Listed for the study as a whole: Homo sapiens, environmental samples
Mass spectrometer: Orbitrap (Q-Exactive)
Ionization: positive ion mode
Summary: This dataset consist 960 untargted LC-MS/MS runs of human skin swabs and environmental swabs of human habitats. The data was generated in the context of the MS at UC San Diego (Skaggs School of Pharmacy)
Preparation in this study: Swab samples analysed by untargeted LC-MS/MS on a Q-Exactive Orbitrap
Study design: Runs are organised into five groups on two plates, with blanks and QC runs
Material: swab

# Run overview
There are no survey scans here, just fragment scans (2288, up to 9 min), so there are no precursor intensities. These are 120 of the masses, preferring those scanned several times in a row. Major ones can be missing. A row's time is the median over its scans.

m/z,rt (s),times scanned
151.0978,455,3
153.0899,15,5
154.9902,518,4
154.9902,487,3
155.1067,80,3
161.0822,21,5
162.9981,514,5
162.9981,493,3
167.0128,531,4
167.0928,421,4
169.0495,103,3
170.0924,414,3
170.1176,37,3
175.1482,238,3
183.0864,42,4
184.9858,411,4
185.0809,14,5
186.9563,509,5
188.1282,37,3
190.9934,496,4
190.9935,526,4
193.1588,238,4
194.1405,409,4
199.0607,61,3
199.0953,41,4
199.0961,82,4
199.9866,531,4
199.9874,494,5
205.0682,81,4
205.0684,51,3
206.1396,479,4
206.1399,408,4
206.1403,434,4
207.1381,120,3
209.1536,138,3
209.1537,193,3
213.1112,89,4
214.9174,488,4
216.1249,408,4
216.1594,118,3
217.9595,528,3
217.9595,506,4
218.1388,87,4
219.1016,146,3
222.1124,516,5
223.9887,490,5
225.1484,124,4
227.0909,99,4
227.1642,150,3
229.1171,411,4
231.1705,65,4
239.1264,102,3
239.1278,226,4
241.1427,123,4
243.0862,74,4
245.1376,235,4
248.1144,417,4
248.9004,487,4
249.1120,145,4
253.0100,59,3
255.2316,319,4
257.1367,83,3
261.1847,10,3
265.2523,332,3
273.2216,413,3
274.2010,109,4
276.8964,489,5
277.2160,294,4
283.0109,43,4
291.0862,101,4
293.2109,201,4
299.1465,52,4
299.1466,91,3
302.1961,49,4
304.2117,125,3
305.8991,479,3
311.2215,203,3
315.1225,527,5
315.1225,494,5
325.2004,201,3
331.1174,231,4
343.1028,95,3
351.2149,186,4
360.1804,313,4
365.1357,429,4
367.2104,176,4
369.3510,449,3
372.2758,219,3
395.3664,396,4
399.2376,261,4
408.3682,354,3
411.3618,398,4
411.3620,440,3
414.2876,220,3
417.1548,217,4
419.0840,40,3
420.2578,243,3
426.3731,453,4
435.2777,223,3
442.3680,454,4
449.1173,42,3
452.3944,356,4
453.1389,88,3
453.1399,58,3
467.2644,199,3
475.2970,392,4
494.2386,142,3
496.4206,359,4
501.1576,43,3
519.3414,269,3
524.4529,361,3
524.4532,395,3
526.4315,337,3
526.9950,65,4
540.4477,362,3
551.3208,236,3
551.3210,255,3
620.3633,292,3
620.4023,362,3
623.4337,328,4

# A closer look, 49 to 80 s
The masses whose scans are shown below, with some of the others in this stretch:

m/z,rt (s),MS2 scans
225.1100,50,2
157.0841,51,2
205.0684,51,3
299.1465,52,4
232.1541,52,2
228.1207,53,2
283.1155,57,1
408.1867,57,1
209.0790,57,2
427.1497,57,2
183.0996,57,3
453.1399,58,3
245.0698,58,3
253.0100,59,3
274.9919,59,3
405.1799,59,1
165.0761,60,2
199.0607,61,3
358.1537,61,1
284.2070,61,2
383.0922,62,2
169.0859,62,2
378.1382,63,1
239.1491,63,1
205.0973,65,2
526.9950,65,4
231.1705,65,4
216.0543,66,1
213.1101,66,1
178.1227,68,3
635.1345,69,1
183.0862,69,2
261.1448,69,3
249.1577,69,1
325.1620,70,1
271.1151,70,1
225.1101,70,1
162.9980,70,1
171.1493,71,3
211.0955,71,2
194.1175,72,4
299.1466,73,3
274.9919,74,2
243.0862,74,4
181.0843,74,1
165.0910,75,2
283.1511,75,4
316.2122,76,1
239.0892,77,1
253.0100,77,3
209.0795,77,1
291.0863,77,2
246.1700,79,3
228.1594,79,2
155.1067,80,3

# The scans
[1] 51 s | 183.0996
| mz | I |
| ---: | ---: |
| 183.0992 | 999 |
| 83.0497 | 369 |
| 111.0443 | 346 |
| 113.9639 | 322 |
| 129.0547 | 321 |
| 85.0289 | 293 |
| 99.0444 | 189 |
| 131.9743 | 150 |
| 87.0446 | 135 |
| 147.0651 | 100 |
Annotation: Best ion formula, uncertain: C6H11N6O+. Some main peaks are unassigned, so the spectrum may be mixed.

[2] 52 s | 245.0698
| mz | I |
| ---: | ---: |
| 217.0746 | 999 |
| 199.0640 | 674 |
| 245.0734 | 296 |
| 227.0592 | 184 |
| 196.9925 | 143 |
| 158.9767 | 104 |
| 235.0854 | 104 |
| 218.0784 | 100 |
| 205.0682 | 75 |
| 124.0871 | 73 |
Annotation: Reads as metal adduct ion.

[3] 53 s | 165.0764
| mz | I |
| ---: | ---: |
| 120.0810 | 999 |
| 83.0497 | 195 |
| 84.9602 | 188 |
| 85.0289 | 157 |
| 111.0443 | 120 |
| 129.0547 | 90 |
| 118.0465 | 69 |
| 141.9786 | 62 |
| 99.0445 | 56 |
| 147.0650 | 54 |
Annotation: Losses from the precursor: 3 H2O to 111.0443. Small ions: 99.0445 C5H7O2+.

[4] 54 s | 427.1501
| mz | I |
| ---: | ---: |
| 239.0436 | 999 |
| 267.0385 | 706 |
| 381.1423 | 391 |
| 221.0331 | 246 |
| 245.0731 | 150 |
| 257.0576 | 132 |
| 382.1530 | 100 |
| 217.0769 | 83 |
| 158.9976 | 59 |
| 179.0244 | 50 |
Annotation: Reads as iron adduct ion (FeC16H32N2O6Na+).

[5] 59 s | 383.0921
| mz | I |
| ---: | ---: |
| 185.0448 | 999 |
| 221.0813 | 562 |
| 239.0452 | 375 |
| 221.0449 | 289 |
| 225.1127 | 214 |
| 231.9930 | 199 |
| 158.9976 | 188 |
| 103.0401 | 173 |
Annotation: Unknown.

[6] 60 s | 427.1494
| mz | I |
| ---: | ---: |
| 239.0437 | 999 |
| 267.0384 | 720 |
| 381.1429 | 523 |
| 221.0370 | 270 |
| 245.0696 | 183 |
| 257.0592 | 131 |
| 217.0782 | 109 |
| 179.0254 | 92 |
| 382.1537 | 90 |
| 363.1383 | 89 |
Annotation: Reads as iron adduct ion (FeC16H32N2O6Na+).

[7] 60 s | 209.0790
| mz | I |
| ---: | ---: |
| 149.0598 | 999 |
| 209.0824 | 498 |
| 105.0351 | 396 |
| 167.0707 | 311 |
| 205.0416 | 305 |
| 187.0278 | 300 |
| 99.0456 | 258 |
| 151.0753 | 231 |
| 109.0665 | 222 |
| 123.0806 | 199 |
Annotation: Best ion formula, uncertain: C9H14NaO4+. This scan alone may not settle the call. Some main peaks are unassigned, so the spectrum may be mixed.

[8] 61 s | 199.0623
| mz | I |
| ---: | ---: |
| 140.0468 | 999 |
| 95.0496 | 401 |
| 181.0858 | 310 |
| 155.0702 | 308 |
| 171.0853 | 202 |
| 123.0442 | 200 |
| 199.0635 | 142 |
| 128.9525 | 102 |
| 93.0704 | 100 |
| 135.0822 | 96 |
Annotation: Small ions: 123.0442 C7H7O2+, 95.0496 C6H7O+, 93.0704 C7H9+.

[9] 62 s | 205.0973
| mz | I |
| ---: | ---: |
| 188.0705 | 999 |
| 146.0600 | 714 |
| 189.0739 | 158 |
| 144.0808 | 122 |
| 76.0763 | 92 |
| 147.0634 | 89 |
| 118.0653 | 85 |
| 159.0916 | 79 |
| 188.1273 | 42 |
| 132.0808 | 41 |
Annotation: Putatively Tryptophan (C11H12N2O2, [M+H]+): NC(Cc1c[nH]c2ccccc12)C(=O)O The spectrum does not separate it from O=C(O)CNCc1c[nH]c2ccccc12. (Organoheterocyclic compounds > Indoles and derivatives).
Peak assignments:
  118.0653: C8H8N+
  132.0808: C9H10N+
  144.0808: C10H10N+
  146.0600: C9H8NO+
  159.0916: C10H11N2+
  188.0705: C11H10NO2+

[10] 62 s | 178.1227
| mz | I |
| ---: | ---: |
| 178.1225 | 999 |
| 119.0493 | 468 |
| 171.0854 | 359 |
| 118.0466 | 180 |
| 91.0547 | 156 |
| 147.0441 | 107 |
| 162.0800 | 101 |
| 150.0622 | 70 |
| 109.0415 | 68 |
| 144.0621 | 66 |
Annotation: Best ion formula, uncertain: C11H16NO+.

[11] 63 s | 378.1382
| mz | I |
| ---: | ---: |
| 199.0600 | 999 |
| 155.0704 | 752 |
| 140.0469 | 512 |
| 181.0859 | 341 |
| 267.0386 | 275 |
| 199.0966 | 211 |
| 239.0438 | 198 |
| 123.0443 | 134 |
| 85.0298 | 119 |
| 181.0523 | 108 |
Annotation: [M+NH4]+ of C15H20O10: Glucosyringic acid, COc1cc(C(=O)O)cc(OC)c1OC1OC(CO)C(O)C(O)C1O, or an isomer much like it. Class: Tannins.
Structure candidates for C15H20O10 [M+NH4]+, most likely first:
  Glucosyringic acid, COc1cc(C(=O)O)cc(OC)c1OC1OC(CO)C(O)C(O)C1O 0.34
  Benzoic acid + 1O, 2MeO, O-Hex, COc1cc(C(=O)OC2OC(CO)C(O)C(O)C2O)cc(OC)c1O 0.18
  none of these 0.48
Peak assignments:
  123.0443: C7H7O2+
  140.0469: C7H8O3+•
  155.0704: C8H11O3+
  181.0523: C12H7NO+•
  181.0859: C10H13O3+
  199.0600: C9H11O5+
  199.0966: C10H15O4+

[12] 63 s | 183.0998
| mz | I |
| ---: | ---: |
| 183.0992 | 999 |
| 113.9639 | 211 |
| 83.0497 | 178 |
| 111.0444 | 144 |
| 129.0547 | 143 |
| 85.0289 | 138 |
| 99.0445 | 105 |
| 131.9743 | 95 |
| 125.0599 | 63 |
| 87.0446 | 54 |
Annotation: Best ion formula, uncertain: C6H11N6O+.

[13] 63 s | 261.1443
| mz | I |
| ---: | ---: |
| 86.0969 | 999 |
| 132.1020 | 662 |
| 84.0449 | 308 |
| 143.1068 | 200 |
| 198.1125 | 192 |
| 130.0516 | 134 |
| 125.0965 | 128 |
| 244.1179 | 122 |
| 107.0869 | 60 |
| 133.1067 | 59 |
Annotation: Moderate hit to gamma-Glutamylleucine, C(C)(C)CC(N=C(O)CCC(N)C(=O)O)C(=O)O; C11H20N2O5 as [M+H]+. The formula is firmer than the structure. Compound class: Organic acids and derivatives / Carboxylic acids and derivatives.
Peak assignments:
  84.0449: C4H6NO+
  86.0969: C5H12N+
  132.1020: C6H14NO2+
  198.1125: C10H16NO3+
  244.1179: C11H18NO5+

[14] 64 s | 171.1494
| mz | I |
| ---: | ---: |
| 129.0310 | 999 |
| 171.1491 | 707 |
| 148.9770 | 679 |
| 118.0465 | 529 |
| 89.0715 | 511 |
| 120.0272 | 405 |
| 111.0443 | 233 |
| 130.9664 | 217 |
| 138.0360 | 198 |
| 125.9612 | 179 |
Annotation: Best ion formula, uncertain: C9H19N2O+. This scan alone may not settle the call. Some main peaks are unassigned, so the spectrum may be mixed.

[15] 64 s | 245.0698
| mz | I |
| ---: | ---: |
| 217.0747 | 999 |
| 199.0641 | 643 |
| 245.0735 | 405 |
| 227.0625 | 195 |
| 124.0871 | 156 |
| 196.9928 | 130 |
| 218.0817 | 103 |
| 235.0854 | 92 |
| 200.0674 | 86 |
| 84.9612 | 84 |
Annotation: Reads as metal adduct ion.

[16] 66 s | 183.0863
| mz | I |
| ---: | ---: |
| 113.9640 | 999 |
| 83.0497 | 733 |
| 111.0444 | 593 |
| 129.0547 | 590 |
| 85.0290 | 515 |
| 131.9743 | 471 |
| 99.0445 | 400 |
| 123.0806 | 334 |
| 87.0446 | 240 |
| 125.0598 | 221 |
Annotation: Best ion formula, uncertain: C6H15O6+. Another ion of the same compound would help confirm this.

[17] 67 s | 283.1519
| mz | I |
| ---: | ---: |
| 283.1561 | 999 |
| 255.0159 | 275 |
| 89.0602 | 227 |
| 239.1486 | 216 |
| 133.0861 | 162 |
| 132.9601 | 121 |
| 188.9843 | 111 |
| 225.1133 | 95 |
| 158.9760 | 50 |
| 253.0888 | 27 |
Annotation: Small ions: 133.0861 C6H13O3+, 89.0602 C4H9O2+. Possible markers: 133.0861 (polyethylene glycol unit), 89.0602 (polyethylene glycol unit).

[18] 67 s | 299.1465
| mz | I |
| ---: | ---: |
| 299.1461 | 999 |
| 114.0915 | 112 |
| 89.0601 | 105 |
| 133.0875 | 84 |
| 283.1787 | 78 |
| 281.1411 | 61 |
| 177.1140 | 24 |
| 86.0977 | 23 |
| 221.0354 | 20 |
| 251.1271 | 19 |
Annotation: Small ions: 114.0915 C6H12NO+, 89.0601 C4H9O2+. Possible markers: 89.0601 (polyethylene glycol unit).

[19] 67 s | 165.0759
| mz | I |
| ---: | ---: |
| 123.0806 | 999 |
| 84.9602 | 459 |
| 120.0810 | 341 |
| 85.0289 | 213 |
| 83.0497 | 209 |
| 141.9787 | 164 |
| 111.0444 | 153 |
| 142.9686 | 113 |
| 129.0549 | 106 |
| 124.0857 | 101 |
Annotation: Losses from the precursor: 2 H2O to 129.0549, 3 H2O to 111.0444.

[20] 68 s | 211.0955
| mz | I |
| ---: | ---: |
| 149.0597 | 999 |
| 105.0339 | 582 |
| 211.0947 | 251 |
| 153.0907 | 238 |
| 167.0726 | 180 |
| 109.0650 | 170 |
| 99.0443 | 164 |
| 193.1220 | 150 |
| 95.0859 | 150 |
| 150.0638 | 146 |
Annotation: Best ion formula, uncertain: C11H15O4+.
Peak assignments:
  95.0859: C7H11+
  99.0443: C5H7O2+
  105.0339: C7H5O+
  109.0650: C7H9O+
  149.0597: C9H9O2+
  153.0907: C9H13O2+
  211.0947: precursor

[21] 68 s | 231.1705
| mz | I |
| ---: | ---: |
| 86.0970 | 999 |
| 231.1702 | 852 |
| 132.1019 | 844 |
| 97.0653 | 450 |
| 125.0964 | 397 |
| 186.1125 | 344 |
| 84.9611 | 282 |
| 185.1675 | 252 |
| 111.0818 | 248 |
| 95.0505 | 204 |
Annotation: Likely formula C11H22N2O3 ([M+H]+, ion C11H23N2O3+). Class: Carboxylic acids and derivatives.
Structure candidates for C11H22N2O3 [M+H]+, most likely first:
  2-(5-aminopentanoylamino)-4-methylpentanoic acid, CC(C)CC(NC(=O)CCCCN)C(=O)O 0.31
  Valylleucine, CC(C)CC(NC(=O)C(N)C(C)C)C(=O)O 0.04
  none of these 0.65
Peak assignments:
  86.0970: C5H12N+
  97.0653: C6H9O+
  132.1019: C6H14NO2+
  186.1125: C9H16NO3+
  231.1702: precursor

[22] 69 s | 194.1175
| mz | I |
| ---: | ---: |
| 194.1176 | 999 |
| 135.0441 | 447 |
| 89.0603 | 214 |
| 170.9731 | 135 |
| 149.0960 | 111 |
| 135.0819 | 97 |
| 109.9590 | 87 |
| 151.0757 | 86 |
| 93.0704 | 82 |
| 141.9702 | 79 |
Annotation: Composition C11H16NO2+; not identified further.

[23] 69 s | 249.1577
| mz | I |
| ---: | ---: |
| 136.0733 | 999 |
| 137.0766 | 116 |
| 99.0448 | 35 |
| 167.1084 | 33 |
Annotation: Composition C12H22N2NaO2+; not identified further.
Peak assignments:
  136.0733: C6H11NNaO+

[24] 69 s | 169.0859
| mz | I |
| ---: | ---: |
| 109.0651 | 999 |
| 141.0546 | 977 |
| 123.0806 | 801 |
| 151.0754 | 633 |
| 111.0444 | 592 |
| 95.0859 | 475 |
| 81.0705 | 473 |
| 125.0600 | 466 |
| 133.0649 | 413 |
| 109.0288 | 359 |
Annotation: Composition C9H13O3+; not identified further.
Peak assignments:
  81.0705: C6H9+
  95.0859: C7H11+
  109.0288: C6H5O2+
  109.0651: C7H9O+
  111.0444: C6H7O2+
  125.0600: C7H9O2+
  133.0649: C9H9O+
  141.0546: C7H9O3+
  151.0754: C9H11O2+

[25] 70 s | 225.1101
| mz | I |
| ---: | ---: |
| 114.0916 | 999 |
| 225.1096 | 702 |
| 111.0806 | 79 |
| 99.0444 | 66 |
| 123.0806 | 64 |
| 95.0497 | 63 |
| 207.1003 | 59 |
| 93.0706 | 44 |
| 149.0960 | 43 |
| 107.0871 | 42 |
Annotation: Best ion formula, uncertain: C10H18NaO4+. This scan alone may not settle the call. Some main peaks are unassigned, so the spectrum may be mixed.

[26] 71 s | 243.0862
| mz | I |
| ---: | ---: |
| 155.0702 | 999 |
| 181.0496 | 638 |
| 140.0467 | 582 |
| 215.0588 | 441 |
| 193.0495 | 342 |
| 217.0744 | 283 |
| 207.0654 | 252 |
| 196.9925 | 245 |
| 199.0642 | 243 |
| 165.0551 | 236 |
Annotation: Tentatively 2,3-dihydroxy-1-(4-hydroxy-3,5-dimethoxyphenyl)propan-1-one, COc1cc(C(=O)C(O)CO)cc(OC)c1O or a related isomer (C11H14O6, [M+H]+). This scan alone may not settle the call.
Structure candidates for C11H14O6 [M+H]+, most likely first:
  2,3-dihydroxy-1-(4-hydroxy-3,5-dimethoxyphenyl)propan-1-one, COc1cc(C(=O)C(O)CO)cc(OC)c1O 0.40
  3,3-dihydroxy-1-(4-hydroxy-3,5-dimethoxyphenyl)propan-1-one, COc1cc(C(=O)CC(O)O)cc(OC)c1O 0.03
  methyl 2-hydroxy-2-(4-hydroxy-3,5-dimethoxyphenyl)acetate, COC(=O)C(O)c1cc(OC)c(O)c(OC)c1 0.03
  none of these 0.54
Peak assignments:
  140.0467: C7H8O3+•
  155.0702: C8H11O3+
  165.0551: C9H9O3+
  181.0496: C9H9O4+
  193.0495: C10H9O4+
  207.0654: C11H11O4+

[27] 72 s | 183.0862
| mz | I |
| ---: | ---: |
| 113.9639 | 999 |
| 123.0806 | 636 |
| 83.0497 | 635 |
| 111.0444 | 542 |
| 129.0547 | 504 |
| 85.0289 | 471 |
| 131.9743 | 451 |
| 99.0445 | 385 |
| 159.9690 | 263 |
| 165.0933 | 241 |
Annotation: Best ion formula, uncertain: C6H15O6+. Another ion of the same compound would help confirm this. Some main peaks are unassigned, so the spectrum may be mixed.

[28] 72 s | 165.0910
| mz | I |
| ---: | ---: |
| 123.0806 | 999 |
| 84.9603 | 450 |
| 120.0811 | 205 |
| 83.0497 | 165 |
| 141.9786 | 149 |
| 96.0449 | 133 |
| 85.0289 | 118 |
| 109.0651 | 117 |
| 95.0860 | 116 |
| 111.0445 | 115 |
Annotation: Small ions: 120.0811 C8H10N+, 111.0445 C6H7O2+, 109.0651 C7H9O+, 96.0449 C5H6NO+, 95.0860 C7H11+, 85.0289 C4H5O2+, 83.0497 C5H7O+. Possible markers: 120.0811 (phenylalanine immonium).

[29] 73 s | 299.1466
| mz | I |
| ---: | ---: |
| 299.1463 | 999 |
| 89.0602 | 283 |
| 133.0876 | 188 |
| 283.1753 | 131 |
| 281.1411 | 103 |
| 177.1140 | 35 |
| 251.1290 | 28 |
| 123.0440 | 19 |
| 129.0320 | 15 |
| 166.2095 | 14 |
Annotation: Best ion formula, uncertain: C13H24NaO6+. This scan alone may not settle the call.

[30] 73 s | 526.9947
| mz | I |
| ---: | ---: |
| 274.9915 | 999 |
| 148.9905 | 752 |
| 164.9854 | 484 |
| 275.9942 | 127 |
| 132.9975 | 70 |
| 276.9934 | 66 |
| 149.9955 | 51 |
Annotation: Tentative formulas, best first: C11H17N2O18P2+, score 0.14.

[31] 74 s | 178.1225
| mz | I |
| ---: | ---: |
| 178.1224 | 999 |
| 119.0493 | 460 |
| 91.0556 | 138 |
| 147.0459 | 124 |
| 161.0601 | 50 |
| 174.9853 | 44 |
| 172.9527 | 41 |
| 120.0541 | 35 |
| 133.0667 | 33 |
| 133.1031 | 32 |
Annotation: Composition C11H16NO+; not identified further.
Peak assignments:
  119.0493: C8H7O+
  178.1224: precursor

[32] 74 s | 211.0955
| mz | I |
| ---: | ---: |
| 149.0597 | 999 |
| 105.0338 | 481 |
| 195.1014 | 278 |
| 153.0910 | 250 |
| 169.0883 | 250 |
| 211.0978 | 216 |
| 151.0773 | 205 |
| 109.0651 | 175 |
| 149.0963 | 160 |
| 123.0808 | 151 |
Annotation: Best ion formula, uncertain: C11H15O4+.
Peak assignments:
  105.0338: C7H5O+
  109.0651: C7H9O+
  149.0597: C9H9O2+
  149.0963: C10H13O+
  153.0910: C9H13O2+
  211.0978: precursor

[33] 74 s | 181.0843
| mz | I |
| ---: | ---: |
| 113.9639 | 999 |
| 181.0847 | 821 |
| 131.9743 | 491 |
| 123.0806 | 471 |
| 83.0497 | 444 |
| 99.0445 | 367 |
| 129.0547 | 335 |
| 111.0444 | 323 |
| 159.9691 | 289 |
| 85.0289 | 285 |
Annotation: Small ions: 129.0547 C6H9O3+, 111.0444 C6H7O2+, 99.0445 C5H7O2+, 85.0289 C4H5O2+, 83.0497 C5H7O+.

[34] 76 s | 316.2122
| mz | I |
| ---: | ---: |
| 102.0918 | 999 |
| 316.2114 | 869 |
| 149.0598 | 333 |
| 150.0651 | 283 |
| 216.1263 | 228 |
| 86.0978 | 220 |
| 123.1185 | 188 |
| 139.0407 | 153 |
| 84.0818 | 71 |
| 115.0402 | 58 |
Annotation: Likely formula C16H29NO5 ([M+H]+, ion C16H30NO5+). This scan alone may not settle the call.
Structure candidates for C16H29NO5 [M+H]+, most likely first:
  COC(=O)CCC(=O)OCCN1C(C)(C)CC(O)CC1(C)C 0.44
  C=C(CC(=O)OC)OOCCN1C(C)(C)CC(O)CC1(C)C 0.05
  COC(=O)CCC(=O)OCCN1C(C)(C)CCC(O)C1(C)C 0.03
  none of these 0.48
Peak assignments:
  84.0818: C5H10N+
  102.0918: C5H12NO+
  149.0598: C9H9O2+
  316.2114: precursor

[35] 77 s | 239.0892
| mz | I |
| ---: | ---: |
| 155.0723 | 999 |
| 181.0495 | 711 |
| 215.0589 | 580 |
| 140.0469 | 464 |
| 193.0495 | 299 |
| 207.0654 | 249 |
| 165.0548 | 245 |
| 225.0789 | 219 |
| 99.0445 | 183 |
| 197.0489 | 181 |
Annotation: Best ion formula, uncertain: C10H16NaO5+. This scan alone may not settle the call. Some main peaks are unassigned, so the spectrum may be mixed.

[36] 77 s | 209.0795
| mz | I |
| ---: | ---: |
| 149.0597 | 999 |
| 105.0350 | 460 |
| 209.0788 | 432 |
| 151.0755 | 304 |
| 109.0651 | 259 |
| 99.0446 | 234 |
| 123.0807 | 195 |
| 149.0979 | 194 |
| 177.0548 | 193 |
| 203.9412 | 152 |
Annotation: Best ion formula, uncertain: C9H14NaO4+. This scan alone may not settle the call.

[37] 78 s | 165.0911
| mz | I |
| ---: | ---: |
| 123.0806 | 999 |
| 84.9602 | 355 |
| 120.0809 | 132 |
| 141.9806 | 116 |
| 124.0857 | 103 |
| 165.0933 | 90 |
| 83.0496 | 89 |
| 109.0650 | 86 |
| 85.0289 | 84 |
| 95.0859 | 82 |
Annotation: Small ions: 120.0809 C8H10N+, 109.0650 C7H9O+, 95.0859 C7H11+, 85.0289 C4H5O2+, 83.0496 C5H7O+.

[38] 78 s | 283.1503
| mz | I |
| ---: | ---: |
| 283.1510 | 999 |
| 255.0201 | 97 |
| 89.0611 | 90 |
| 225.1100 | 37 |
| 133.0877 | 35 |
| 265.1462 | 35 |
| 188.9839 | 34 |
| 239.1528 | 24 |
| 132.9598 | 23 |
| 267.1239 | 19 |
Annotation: Best ion formula, uncertain: C13H24NaO5+. This scan alone may not settle the call.

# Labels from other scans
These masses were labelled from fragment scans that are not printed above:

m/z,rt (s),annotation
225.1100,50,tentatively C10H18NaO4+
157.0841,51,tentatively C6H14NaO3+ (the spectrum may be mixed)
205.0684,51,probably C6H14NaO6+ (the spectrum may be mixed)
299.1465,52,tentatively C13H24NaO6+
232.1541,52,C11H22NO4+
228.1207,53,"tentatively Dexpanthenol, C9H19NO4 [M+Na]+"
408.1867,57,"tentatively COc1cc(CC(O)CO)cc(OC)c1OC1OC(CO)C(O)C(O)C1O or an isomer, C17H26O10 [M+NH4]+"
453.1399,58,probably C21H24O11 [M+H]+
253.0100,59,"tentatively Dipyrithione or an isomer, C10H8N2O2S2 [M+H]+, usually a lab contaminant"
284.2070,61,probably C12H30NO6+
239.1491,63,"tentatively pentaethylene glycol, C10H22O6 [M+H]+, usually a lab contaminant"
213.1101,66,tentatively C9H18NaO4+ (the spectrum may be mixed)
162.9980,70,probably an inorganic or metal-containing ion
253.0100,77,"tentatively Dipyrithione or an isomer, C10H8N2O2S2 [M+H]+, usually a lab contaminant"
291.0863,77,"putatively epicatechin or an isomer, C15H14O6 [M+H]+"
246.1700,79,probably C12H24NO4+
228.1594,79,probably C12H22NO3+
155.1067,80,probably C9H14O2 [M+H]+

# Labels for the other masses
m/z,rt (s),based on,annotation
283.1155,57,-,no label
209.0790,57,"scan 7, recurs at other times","tentatively C9H14NaO4+ (the spectrum may be mixed) (perhaps background, or a peak's tail)"
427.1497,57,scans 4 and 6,probably an iron adduct ion
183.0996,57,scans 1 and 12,tentatively C6H11N6O+ (the spectrum may be mixed)
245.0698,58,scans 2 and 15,probably a metal adduct ion
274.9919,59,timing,"probably [M+Na]+ of the molecule that gives 253.0100 (tentatively Dipyrithione or an isomer), usually a lab contaminant"
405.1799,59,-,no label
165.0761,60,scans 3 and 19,no label
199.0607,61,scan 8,no label
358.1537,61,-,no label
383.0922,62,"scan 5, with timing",probably [M+Na]+ of the molecule that gives 378.1382 (Glucosyringic acid or an isomer)
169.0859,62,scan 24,C9H13O3+
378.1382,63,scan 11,"Glucosyringic acid or an isomer, C15H20O10 [M+NH4]+"
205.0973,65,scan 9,"putatively Tryptophan or an isomer, C11H12N2O2 [M+H]+"
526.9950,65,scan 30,no label
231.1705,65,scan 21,probably C11H22N2O3 [M+H]+
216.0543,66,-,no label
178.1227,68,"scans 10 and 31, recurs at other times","tentatively C11H16NO+ (perhaps background, or a peak's tail)"
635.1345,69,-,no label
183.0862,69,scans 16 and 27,tentatively C6H15O6+
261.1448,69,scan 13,"tentatively gamma-Glutamylleucine or an isomer, C11H20N2O5 [M+H]+"
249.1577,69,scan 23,C12H22N2NaO2+
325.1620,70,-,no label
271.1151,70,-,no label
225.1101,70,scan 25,tentatively C10H18NaO4+ (the spectrum may be mixed)
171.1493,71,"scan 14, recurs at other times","tentatively C9H19N2O+ (the spectrum may be mixed) (perhaps background, or a peak's tail)"
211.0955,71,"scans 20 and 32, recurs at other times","tentatively C11H15O4+ (perhaps background, or a peak's tail)"
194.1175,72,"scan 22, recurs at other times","probably C11H16NO2+ (perhaps background, or a peak's tail)"
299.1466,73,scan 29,tentatively C13H24NaO6+
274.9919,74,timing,"probably [M+Na]+ of the molecule that gives 253.0100 (tentatively Dipyrithione or an isomer), usually a lab contaminant"
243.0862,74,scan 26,"tentatively 2,3-dihydroxy-1-(4-hydroxy-3,5-dimethoxyphenyl)propan-1-one or an isomer, C11H14O6 [M+H]+"
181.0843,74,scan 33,no label
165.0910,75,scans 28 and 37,no label
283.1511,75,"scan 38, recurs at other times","tentatively C13H24NaO5+ (perhaps background, or a peak's tail)"
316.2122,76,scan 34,probably C16H29NO5 [M+H]+
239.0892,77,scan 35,tentatively C10H16NaO5+ (the spectrum may be mixed)
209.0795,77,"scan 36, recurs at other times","tentatively C9H14NaO4+ (perhaps background, or a peak's tail)"

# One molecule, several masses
- At 59 s, 2 masses probably come from one molecule, tentatively Dipyrithione or an isomer (C10H8N2O2S2), usually a lab contaminant: 253.0100 [M+H]+ and 274.9919 [M+Na]+.
- At 63 s, 2 masses probably come from one molecule, Glucosyringic acid or an isomer (C15H20O10): 378.1382 [M+NH4]+ and 383.0922 [M+Na]+.
- At 77 s, 2 masses probably come from one molecule, tentatively Dipyrithione or an isomer (C10H8N2O2S2), usually a lab contaminant: 253.0100 [M+H]+ and 274.9919 [M+Na]+.